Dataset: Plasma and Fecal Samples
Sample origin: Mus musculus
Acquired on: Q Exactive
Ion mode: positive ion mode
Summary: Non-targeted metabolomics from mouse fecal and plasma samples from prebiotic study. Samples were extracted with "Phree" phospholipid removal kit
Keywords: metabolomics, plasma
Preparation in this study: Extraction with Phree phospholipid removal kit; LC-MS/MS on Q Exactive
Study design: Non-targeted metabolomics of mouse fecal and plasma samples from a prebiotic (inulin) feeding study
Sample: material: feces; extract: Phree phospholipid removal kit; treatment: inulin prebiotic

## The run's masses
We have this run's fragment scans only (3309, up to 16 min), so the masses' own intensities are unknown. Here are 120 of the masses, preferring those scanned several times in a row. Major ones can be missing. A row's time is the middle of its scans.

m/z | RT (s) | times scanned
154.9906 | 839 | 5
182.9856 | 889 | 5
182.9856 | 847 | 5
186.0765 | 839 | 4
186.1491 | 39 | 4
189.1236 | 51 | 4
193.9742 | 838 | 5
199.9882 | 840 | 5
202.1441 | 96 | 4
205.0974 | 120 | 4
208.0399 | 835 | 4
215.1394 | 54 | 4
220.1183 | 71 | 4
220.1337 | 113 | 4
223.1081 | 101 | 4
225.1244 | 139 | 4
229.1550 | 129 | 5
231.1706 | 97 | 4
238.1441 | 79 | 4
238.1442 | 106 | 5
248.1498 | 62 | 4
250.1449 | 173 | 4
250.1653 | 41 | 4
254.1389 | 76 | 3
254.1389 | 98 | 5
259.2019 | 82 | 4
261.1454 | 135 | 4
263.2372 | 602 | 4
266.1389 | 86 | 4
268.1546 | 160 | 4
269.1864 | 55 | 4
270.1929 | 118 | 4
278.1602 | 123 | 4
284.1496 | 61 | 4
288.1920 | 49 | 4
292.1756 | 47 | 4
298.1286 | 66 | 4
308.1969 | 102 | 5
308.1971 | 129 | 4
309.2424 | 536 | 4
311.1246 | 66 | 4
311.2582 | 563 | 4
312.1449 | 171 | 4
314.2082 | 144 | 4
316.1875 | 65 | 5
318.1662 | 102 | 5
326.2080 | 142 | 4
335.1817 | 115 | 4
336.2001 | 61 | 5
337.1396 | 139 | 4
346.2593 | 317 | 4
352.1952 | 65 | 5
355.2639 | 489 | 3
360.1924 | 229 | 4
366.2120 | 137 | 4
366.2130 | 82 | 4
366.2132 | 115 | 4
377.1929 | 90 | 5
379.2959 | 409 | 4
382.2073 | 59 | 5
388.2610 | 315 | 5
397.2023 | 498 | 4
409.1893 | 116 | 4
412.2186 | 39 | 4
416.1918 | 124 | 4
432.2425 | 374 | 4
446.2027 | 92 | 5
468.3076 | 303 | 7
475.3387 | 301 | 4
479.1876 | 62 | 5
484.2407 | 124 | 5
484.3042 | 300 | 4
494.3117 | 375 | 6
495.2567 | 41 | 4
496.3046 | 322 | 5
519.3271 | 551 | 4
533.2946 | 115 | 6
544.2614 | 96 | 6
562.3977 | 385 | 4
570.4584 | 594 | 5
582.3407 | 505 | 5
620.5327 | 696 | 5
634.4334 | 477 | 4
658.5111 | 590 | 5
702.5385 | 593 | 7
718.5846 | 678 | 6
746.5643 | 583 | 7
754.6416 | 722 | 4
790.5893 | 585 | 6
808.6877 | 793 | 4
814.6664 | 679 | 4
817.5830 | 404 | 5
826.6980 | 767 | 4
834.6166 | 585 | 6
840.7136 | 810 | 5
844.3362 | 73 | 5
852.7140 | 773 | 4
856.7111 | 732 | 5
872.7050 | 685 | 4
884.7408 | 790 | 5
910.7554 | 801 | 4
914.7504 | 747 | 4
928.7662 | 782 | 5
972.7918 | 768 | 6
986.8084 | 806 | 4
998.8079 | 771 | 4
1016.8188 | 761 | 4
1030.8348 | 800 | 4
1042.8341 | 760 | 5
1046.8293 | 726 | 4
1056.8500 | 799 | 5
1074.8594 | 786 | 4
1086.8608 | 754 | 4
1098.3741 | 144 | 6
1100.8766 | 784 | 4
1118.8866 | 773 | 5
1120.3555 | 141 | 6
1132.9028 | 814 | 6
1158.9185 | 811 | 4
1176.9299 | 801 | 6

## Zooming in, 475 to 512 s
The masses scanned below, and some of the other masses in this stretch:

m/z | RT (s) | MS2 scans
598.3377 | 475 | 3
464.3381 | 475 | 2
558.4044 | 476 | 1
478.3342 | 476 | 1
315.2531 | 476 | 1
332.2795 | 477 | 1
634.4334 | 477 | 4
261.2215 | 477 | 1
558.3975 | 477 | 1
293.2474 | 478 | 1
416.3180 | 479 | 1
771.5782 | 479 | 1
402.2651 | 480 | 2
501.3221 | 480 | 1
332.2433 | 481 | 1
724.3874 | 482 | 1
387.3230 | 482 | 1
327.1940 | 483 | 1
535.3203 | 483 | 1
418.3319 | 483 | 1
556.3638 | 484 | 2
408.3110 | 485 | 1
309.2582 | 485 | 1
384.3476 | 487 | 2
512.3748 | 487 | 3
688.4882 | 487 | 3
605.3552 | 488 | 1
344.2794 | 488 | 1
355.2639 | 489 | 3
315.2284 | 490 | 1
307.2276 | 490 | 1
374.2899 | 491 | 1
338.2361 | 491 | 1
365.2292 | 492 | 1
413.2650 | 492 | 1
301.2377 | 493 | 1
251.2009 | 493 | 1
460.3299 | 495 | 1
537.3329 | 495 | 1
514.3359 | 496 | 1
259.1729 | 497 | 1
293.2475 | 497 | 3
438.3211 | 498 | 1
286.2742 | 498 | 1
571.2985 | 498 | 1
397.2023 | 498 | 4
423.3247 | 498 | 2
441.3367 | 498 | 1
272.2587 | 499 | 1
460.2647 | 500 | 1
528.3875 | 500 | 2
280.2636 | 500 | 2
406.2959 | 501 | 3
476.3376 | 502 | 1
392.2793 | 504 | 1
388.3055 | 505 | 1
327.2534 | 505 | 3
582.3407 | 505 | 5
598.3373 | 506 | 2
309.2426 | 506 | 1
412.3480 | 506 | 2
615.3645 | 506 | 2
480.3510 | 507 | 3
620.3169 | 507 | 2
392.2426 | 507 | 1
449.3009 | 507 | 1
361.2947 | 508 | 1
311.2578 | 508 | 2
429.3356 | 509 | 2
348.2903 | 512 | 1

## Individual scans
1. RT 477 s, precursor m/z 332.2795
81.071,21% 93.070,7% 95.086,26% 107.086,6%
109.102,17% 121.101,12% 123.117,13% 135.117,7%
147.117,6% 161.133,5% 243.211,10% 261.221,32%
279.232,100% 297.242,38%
Ion C18H38NO4+, likely [M+NH4]+ of C18H34O4; structure open.
Peak formulas, by exact mass: 81.071: C6H9+; 93.070: C7H9+; 95.086: C7H11+; 107.086: C8H11+; 109.102: C8H13+; 121.101: C9H13+; 123.117: C9H15+; 135.117: C10H15+; 147.117: C11H15+; 161.133: C12H17+; 243.211: C18H27+; 261.221: C18H29O+; 279.232: C18H31O2+ (loss of 2 H2O + NH3); 297.242: C18H33O3+ (loss of H2O + NH3)

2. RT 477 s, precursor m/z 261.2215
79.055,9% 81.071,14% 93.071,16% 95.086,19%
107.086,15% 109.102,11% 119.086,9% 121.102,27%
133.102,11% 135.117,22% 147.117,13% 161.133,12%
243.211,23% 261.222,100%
Ion formula C18H29O+; adduct and structure open.
Peak formulas, by exact mass: 79.055: C6H7+ (loss of C12H22O); 81.071: C6H9+ (loss of C12H20O); 93.071: C7H9+ (loss of C11H20O); 95.086: C7H11+ (loss of C11H18O); 107.086: C8H11+ (loss of C10H18O); 109.102: C8H13+ (loss of C10H16O); 119.086: C9H11+ (loss of C9H18O); 121.102: C9H13+ (loss of C9H16O); 133.102: C10H13+ (loss of C8H16O); 135.117: C10H15+ (loss of C8H14O); 147.117: C11H15+ (loss of C7H14O); 161.133: C12H17+ (loss of C6H12O); 243.211: C18H27+ (loss of H2O); 261.222: C18H29O+ (precursor)

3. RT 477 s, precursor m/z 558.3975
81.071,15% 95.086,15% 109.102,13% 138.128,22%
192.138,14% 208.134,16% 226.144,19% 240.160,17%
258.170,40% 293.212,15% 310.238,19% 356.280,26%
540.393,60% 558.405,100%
Fragments with one fitting formula: 138.128 C9H16N+, 109.102 C8H13+, 95.086 C7H11+, 81.071 C6H9+.

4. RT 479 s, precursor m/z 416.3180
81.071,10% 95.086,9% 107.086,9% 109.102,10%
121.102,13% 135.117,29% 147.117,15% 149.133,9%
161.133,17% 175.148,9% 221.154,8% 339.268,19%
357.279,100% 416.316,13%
Ion formula C26H42NO3+; adduct and structure open.
Peak formulas, by exact mass: 81.071: C6H9+; 95.086: C7H11+; 107.086: C8H11+; 109.102: C8H13+; 121.102: C9H13+; 135.117: C10H15+; 147.117: C11H15+; 149.133: C11H17+; 161.133: C12H17+; 175.148: C13H19+; 221.154: C14H21O2+ (loss of C12H21NO); 339.268: C24H35O+ (loss of C2H7NO2); 357.279: C24H37O2+ (loss of C2H5NO); 416.316: C26H42NO3+ (precursor)

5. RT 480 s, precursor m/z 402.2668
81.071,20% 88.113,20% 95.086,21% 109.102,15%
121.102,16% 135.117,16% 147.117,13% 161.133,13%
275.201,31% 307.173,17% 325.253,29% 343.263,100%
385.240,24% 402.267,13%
Tentative composition C21H40NO4S+.
Peak formulas, by exact mass: 81.071: C6H9+; 95.086: C7H11+; 109.102: C8H13+; 121.102: C9H13+; 135.117: C10H15+; 147.117: C11H15+; 161.133: C12H17+; 275.201: C18H27O2+; 307.173: C18H27O2S+; 385.240: C21H37O4S+ (loss of NH3); 402.267: C21H40NO4S+ (precursor)

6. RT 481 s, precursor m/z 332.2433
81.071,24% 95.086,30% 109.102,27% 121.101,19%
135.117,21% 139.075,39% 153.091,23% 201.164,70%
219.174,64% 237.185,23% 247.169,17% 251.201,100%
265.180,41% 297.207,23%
Ion formula C17H34NO5+; adduct and structure open.
Peak formulas, by exact mass: 81.071: C6H9+; 95.086: C7H11+; 109.102: C8H13+; 121.101: C9H13+; 135.117: C10H15+; 139.075: C8H11O2+; 153.091: C9H13O2+; 201.164: C15H21+; 219.174: C15H23O+; 237.185: C15H25O2+; 247.169: C16H23O2+; 251.201: C16H27O2+; 265.180: C16H25O3+; 297.207: C17H29O4+ (loss of H2O + NH3)

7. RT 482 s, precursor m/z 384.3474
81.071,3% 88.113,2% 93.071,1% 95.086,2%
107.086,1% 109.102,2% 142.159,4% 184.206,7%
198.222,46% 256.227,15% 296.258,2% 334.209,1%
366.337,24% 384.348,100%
Ion formula C23H46NO3+; adduct and structure open.
Peak formulas, by exact mass: 81.071: C6H9+; 88.113: C5H14N+; 95.086: C7H11+; 142.159: C9H20N+; 184.206: C12H26N+; 198.222: C13H28N+ (loss of C10H18O3); 256.227: C15H30NO2+ (loss of C8H16O); 296.258: C18H34NO2+ (loss of C5H12O); 366.337: C23H44NO2+ (loss of H2O); 384.348: C23H46NO3+ (precursor)

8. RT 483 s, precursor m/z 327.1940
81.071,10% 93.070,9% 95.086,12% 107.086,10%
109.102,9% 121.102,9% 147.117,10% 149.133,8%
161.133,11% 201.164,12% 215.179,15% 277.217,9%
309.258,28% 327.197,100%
Tentative composition C21H27O3+. A better scan would help confirm this.
Peak formulas, by exact mass: 81.071: C6H9+; 93.070: C7H9+; 95.086: C7H11+; 107.086: C8H11+; 109.102: C8H13+; 121.102: C9H13+; 147.117: C11H15+ (loss of C10H12O3); 149.133: C11H17+ (loss of C10H10O3); 161.133: C12H17+ (loss of C9H10O3); 201.164: C15H21+ (loss of C6H6O3); 215.179: C16H23+ (loss of C5H4O3); 327.197: C21H27O3+ (precursor)

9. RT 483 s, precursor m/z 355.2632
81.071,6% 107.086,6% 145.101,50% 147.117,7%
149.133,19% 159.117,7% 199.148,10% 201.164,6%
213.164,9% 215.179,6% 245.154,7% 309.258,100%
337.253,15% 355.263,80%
Ion formula C24H35O2+; adduct and structure open.
Peak formulas, by exact mass: 81.071: C6H9+; 107.086: C8H11+; 145.101: C11H13+; 147.117: C11H15+; 149.133: C11H17+; 159.117: C12H15+ (loss of C12H20O2); 199.148: C15H19+ (loss of C9H16O2); 201.164: C15H21+ (loss of C9H14O2); 213.164: C16H21+ (loss of C8H14O2); 215.179: C16H23+ (loss of C8H12O2); 245.154: C16H21O2+ (loss of C8H14); 309.258: C23H33+ (loss of CH2O2); 337.253: C24H33O+ (loss of H2O); 355.263: C24H35O2+ (precursor)

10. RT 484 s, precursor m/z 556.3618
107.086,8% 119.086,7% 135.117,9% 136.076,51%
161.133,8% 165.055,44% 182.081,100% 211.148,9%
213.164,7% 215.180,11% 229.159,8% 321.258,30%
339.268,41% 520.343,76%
Level 2: Tyr-DCA | C33H49NO6 | [M+H]+ | CC(CCC(=O)NC(Cc1ccc(O)cc1)C(=O)O)C1CCC2C3CCC4CC(O)CCC4(C)C3CC(O)C12C Alternative with the same formula: Tyr-CDCA (CC(CCC(=O)NC(Cc1ccc(O)cc1)C(=O)O)C1CCC2C3C(O)CC4CC(O)CCC4(C)C3CCC12C).
Peak formulas, by exact mass: 107.086: C8H11+; 119.086: C9H11+; 135.117: C10H15+; 136.076: C8H10NO+; 161.133: C12H17+; 165.055: C9H9O3+; 182.081: C9H12NO3+; 211.148: C16H19+; 213.164: C16H21+; 215.180: C16H23+; 229.159: C16H21O+; 321.258: C24H33+; 339.268: C24H35O+; 520.343: C33H46NO4+ (loss of 2 H2O)

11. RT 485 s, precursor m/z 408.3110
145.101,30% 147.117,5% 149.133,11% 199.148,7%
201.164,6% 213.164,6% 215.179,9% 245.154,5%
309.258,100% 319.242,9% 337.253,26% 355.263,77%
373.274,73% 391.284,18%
Formula C24H38O4, ion [M+NH4]+. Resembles 12-Ketolithocholic acid (CC(CCC(=O)O)C1CCC2C3CCC4CC(O)CCC4(C)C3CC(=O)C12C) but not peak for peak; possibly an isomer.
Peak formulas, by exact mass: 145.101: C11H13+; 147.117: C11H15+; 149.133: C11H17+; 199.148: C15H19+; 201.164: C15H21+; 213.164: C16H21+; 215.179: C16H23+ (loss of C8H19NO4); 309.258: C23H33+; 337.253: C24H33O+; 355.263: C24H35O2+ (loss of 2 H2O + NH3); 373.274: C24H37O3+ (loss of H2O + NH3); 391.284: C24H39O4+ (loss of NH3)

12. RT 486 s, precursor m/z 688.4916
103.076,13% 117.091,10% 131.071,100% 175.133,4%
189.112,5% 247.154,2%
Tentative formulas, best first: C37H71NO8P+ 0.83. If right, neutral C37H70NO8P, [M+H]+. Assuming C37H71NO8P+: fragment formulas: 189.112 C9H17O4+, 131.071 C6H11O3+, 117.091 C6H13O2+, 103.076 C5H11O2+.

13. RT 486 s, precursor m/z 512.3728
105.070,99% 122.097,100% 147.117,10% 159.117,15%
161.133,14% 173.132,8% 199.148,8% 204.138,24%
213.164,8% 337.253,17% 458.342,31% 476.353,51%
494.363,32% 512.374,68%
Ion C32H50NO4+, likely [M+H]+ of C32H49NO4; structure open. Likely class: Steroids and steroid derivatives.
Structure candidates for C32H49NO4 [M+H]+, most likely first: CC(CCC(=O)NCCc1ccccc1)C1CCC2C3C(O)C(O)C4CC(O)CCC4(C)C3CCC12C (in silico): 0.12; other: 0.88
Peak formulas, by exact mass: 105.070: C8H9+; 122.097: C8H12N+; 147.117: C11H15+; 159.117: C12H15+; 161.133: C12H17+; 173.132: C13H17+; 199.148: C15H19+; 204.138: C13H18NO+; 213.164: C16H21+; 337.253: C24H33O+ (loss of C8H17NO3); 458.342: C32H44NO+ (loss of 3 H2O); 476.353: C32H46NO2+ (loss of 2 H2O); 494.363: C32H48NO3+ (loss of H2O); 512.374: C32H50NO4+ (precursor)

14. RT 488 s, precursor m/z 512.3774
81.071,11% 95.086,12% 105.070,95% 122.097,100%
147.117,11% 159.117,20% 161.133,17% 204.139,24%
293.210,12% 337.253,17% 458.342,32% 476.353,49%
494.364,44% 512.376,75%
Fragments with one fitting formula: 161.133 C12H17+, 159.117 C12H15+, 147.117 C11H15+, 122.097 C8H12N+, 105.070 C8H9+, 95.086 C7H11+, 81.071 C6H9+.

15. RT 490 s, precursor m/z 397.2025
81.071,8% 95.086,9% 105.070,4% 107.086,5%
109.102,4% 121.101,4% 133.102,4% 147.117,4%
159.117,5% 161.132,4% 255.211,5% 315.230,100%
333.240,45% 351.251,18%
Fragments with one fitting formula: 159.117 C12H15+, 95.086 C7H11+, 81.071 C6H9+.

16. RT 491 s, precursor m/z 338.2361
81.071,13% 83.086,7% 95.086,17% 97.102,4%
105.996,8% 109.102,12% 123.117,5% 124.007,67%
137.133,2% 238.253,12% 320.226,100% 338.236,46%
Ion C16H36NO4S+, likely [M+H]+ of C16H35NO4S; structure open. Likely class: Organic sulfonic acids and derivatives.
Structure candidates for C16H35NO4S [M+H]+, most likely first: CCCCCCCCCCCCCC(O)C(N)CS(=O)(=O)O (in silico): 0.14; CCCCCCCCCCCCC(O)CC(N)CS(=O)(=O)O (in silico): 0.04; other: 0.82
Peak formulas, by exact mass: 81.071: C6H9+; 83.086: C6H11+; 95.086: C7H11+; 97.102: C7H13+; 105.996: C2H4NO2S+; 109.102: C8H13+; 123.117: C9H15+; 124.007: C2H6NO3S+; 238.253: C16H32N+; 320.226: C16H34NO3S+ (loss of H2O); 338.236: C16H36NO4S+ (precursor)

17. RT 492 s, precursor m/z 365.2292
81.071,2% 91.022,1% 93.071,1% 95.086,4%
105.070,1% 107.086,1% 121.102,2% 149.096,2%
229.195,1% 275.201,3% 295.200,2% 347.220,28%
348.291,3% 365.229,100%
Ion C19H34NaO5+, likely [M+Na]+ of C19H34O5; structure open.
Peak formulas, by exact mass: 81.071: C6H9+; 93.071: C7H9+; 95.086: C7H11+; 107.086: C8H11+; 121.102: C9H13+; 149.096: C10H13O+; 229.195: C17H25+; 275.201: C18H27O2+; 347.220: C19H32NaO4+ (loss of H2O); 365.229: C19H34NaO5+ (precursor)

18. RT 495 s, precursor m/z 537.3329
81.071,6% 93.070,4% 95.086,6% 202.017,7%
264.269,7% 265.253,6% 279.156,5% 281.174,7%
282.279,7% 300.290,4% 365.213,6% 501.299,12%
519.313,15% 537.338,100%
Fragments with one fitting formula: 95.086 C7H11+, 93.070 C7H9+, 81.071 C6H9+.

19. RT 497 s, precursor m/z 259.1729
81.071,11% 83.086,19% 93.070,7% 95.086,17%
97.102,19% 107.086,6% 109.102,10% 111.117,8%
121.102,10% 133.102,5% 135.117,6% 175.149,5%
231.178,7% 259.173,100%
Ion formula C14H27O2S+; adduct and structure open.
Peak formulas, by exact mass: 81.071: C6H9+ (loss of C8H18O2S); 83.086: C6H11+ (loss of C8H16O2S); 93.070: C7H9+; 95.086: C7H11+ (loss of C7H16O2S); 97.102: C7H13+ (loss of C7H14O2S); 107.086: C8H11+; 109.102: C8H13+ (loss of C6H14O2S); 111.117: C8H15+ (loss of C6H12O2S); 121.102: C9H13+; 133.102: C10H13+; 135.117: C10H15+; 175.149: C13H19+; 231.178: C13H27OS+ (loss of CO); 259.173: C14H27O2S+ (precursor)

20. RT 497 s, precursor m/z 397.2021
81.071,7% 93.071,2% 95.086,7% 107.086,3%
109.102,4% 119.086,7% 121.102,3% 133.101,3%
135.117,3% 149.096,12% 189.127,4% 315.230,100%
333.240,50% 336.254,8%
Fragments with one fitting formula: 149.096 C10H13O+, 119.086 C9H11+, 95.086 C7H11+, 81.071 C6H9+.

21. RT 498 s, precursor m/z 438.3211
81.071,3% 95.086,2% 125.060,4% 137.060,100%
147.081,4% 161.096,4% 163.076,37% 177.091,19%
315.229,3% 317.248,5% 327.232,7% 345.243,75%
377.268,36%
Tentative composition C25H44NO5+.
Peak formulas, by exact mass: 125.060: C7H9O2+; 137.060: C8H9O2+; 161.096: C11H13O+; 163.076: C10H11O2+; 177.091: C11H13O2+; 317.248: C21H33O2+ (loss of C4H11NO3); 327.232: C22H31O2+; 345.243: C22H33O3+; 377.268: C23H37O4+ (loss of C2H7NO)

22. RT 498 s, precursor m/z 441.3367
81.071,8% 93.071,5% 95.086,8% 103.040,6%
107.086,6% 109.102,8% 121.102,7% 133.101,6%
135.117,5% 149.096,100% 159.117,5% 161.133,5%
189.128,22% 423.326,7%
Ion formula C29H45O3+; adduct and structure open.
Peak formulas, by exact mass: 81.071: C6H9+; 93.071: C7H9+; 95.086: C7H11+; 103.040: C4H7O3+; 107.086: C8H11+; 109.102: C8H13+; 121.102: C9H13+; 133.101: C10H13+; 135.117: C10H15+; 149.096: C10H13O+; 159.117: C12H15+; 161.133: C12H17+; 189.128: C13H17O+; 423.326: C29H43O2+ (loss of H2O)

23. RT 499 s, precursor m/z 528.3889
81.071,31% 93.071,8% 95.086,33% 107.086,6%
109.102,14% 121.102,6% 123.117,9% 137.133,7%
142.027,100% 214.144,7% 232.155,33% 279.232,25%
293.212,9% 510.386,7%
Fragments with one fitting formula: 137.133 C10H17+, 123.117 C9H15+, 121.102 C9H13+, 109.102 C8H13+, 107.086 C8H11+, 95.086 C7H11+, 93.071 C7H9+, 81.071 C6H9+.

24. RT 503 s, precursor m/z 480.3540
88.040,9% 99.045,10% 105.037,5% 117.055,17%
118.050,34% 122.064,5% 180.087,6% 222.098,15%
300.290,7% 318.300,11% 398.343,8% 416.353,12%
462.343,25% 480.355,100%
Tentative composition C24H50NO8+.
Peak formulas, by exact mass: 88.040: C3H6NO2+; 99.045: C5H7O2+; 117.055: C5H9O3+; 118.050: C4H8NO3+; 180.087: C6H14NO5+; 222.098: C8H16NO6+; 300.290: C18H38NO2+ (loss of C6H12O6); 318.300: C18H40NO3+ (loss of C6H10O5); 462.343: C24H48NO7+ (loss of H2O); 480.355: C24H50NO8+ (precursor)

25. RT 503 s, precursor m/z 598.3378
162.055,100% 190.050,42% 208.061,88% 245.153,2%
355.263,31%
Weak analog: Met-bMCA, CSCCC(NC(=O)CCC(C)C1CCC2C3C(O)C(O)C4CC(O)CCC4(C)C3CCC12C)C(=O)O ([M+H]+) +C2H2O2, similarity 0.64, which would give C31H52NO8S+. Tentative formulas, best first: C34H48NO8+ 0.85; C27H53NO11P+ 0.10. Assuming C34H48NO8+: assigned product ions: 355.263 C24H35O2+, 208.061 C10H10NO4+, 190.050 C10H8NO3+, 162.055 C9H8NO2+.

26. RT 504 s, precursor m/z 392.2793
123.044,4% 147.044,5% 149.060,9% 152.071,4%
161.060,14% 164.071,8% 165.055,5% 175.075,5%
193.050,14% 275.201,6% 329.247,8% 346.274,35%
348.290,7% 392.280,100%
Ion formula C23H38NO4+; adduct and structure open.
Peak formulas, by exact mass: 123.044: C7H7O2+; 147.044: C9H7O2+; 149.060: C9H9O2+; 152.071: C8H10NO2+; 161.060: C10H9O2+; 164.071: C9H10NO2+; 165.055: C9H9O3+; 175.075: C11H11O2+; 193.050: C10H9O4+ (loss of C13H29N); 275.201: C18H27O2+ (loss of C5H11NO2); 329.247: C22H33O2+ (loss of CH5NO2); 346.274: C22H36NO2+ (loss of CH2O2); 348.290: C22H38NO2+ (loss of CO2); 392.280: C23H38NO4+ (precursor)

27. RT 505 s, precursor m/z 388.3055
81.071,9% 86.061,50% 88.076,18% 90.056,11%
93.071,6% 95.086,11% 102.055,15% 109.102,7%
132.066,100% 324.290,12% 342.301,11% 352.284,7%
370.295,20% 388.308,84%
Ion C21H42NO5+, likely [M+H]+ of C21H41NO5; structure open.
Peak formulas, by exact mass: 81.071: C6H9+; 86.061: C4H8NO+; 88.076: C4H10NO+; 90.056: C3H8NO2+; 93.071: C7H9+; 95.086: C7H11+; 102.055: C4H8NO2+; 109.102: C8H13+; 132.066: C5H10NO3+; 324.290: C20H38NO2+ (loss of CH2O2 + H2O); 342.301: C20H40NO3+ (loss of CH2O2); 352.284: C21H38NO3+ (loss of 2 H2O); 370.295: C21H40NO4+ (loss of H2O); 388.308: C21H42NO5+ (precursor)

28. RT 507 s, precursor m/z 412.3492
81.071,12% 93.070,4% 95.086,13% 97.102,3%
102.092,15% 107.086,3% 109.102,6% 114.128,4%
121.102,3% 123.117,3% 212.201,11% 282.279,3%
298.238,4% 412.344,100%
Fragments with one fitting formula: 123.117 C9H15+, 121.102 C9H13+, 114.128 C7H16N+, 109.102 C8H13+, 107.086 C8H11+, 102.092 C5H12NO+, 97.102 C7H13+, 95.086 C7H11+, 93.070 C7H9+, 81.071 C6H9+.

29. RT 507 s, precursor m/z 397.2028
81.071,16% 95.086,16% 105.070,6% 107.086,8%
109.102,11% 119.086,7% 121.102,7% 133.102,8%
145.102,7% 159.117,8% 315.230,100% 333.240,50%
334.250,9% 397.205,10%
Fragments with one fitting formula: 159.117 C12H15+, 145.102 C11H13+, 133.102 C10H13+, 121.102 C9H13+, 119.086 C9H11+, 109.102 C8H13+, 107.086 C8H11+, 105.070 C8H9+, 95.086 C7H11+, 81.071 C6H9+.

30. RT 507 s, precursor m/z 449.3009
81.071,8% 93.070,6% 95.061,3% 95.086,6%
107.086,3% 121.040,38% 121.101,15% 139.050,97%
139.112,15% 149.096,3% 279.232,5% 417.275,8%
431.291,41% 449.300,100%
Formula only (level 4): ion C25H41N2O5+; adduct uncertain.
Peak formulas, by exact mass: 81.071: C6H9+; 93.070: C7H9+; 95.086: C7H11+; 121.040: C6H5N2O+; 121.101: C9H13+; 139.050: C6H7N2O2+; 139.112: C9H15O+; 279.232: C18H31O2+ (loss of C7H10N2O3); 417.275: C24H37N2O4+ (loss of CH4O); 431.291: C25H39N2O4+ (loss of H2O); 449.300: C25H41N2O5+ (precursor)

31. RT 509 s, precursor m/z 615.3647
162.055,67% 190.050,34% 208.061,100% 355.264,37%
Tentative composition C34H51N2O8+.
Peak formulas, by exact mass: 162.055: C9H8NO2+; 190.050: C10H8NO3+; 208.061: C10H10NO4+; 355.264: C24H35O2+

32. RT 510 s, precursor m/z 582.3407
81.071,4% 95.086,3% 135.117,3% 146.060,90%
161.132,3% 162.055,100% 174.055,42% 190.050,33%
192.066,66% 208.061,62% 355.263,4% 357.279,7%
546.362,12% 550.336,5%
Tentative formulas, best first: C32H49NNaO7+ 0.20.

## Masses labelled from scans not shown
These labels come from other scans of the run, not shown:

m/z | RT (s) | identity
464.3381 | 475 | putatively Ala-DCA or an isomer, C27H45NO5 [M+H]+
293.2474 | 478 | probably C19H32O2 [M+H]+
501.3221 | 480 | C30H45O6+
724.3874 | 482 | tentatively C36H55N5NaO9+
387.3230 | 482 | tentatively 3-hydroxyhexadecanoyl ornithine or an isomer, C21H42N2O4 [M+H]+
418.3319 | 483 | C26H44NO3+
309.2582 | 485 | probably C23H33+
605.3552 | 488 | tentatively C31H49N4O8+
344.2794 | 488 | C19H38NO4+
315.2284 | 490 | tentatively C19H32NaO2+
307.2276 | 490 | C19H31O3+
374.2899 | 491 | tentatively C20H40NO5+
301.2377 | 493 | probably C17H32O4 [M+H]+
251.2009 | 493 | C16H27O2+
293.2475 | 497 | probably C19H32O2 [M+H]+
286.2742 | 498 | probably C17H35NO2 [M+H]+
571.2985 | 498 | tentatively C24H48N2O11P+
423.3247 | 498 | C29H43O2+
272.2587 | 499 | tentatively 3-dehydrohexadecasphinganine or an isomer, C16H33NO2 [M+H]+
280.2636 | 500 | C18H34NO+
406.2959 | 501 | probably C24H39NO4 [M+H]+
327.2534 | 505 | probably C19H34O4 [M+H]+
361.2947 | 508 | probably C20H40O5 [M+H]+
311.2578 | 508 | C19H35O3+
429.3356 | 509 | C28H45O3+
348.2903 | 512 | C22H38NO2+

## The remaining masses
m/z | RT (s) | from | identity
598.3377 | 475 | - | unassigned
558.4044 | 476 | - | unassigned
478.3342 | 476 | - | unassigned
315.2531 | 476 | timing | probably [M+H]+ of the molecule that gives 332.2795 (C18H34O4)
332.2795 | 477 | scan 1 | probably C18H34O4 [M+NH4]+
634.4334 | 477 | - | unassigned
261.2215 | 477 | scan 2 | C18H29O+
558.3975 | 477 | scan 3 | unassigned
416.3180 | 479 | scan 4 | C26H42NO3+
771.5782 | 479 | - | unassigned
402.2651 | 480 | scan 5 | tentatively C21H40NO4S+
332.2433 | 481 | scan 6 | C17H34NO5+
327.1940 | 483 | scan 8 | tentatively C21H27O3+
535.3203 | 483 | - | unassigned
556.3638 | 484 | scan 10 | putatively Tyr-DCA or an isomer, C33H49NO6 [M+H]+
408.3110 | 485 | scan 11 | tentatively 12-Ketolithocholic acid or an isomer, C24H38O4 [M+NH4]+
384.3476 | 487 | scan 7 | C23H46NO3+
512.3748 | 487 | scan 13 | probably C32H49NO4 [M+H]+
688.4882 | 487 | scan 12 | unassigned
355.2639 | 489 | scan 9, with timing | probably [M+H-2H2O]+ of the molecule that gives 408.3110 (tentatively 12-Ketolithocholic acid or an isomer)
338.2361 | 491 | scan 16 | probably C16H35NO4S [M+H]+
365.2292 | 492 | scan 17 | probably C19H34O5 [M+Na]+
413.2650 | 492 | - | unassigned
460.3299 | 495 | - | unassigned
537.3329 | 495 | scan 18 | unassigned
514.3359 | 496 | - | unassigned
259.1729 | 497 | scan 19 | C14H27O2S+
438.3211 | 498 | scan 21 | tentatively C25H44NO5+
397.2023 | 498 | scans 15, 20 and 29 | unassigned
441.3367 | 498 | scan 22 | C29H45O3+
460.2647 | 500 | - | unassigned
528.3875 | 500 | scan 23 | unassigned
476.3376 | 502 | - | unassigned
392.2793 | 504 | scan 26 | C23H38NO4+
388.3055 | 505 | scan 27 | probably C21H41NO5 [M+H]+
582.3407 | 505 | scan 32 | unassigned
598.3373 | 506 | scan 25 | unassigned
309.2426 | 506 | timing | probably [M+H-H2O]+ of the molecule that gives 327.2534 (C19H34O4)
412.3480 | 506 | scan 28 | unassigned
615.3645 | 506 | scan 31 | tentatively C34H51N2O8+
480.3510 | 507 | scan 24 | tentatively C24H50NO8+
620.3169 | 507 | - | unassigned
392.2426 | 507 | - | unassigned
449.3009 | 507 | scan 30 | C25H41N2O5+

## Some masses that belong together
- At 477 s, 2 masses probably come from one molecule, C18H34O4: 332.2795 [M+NH4]+ and 315.2531 [M+H]+.
- At 485 s, 2 masses probably come from one molecule, tentatively 12-Ketolithocholic acid or an isomer (C24H38O4): 408.3110 [M+NH4]+ and 355.2639 [M+H-2H2O]+.
- At 505 s, 2 masses probably come from one molecule, C19H34O4: 327.2534 [M+H]+ and 309.2426 [M+H-H2O]+.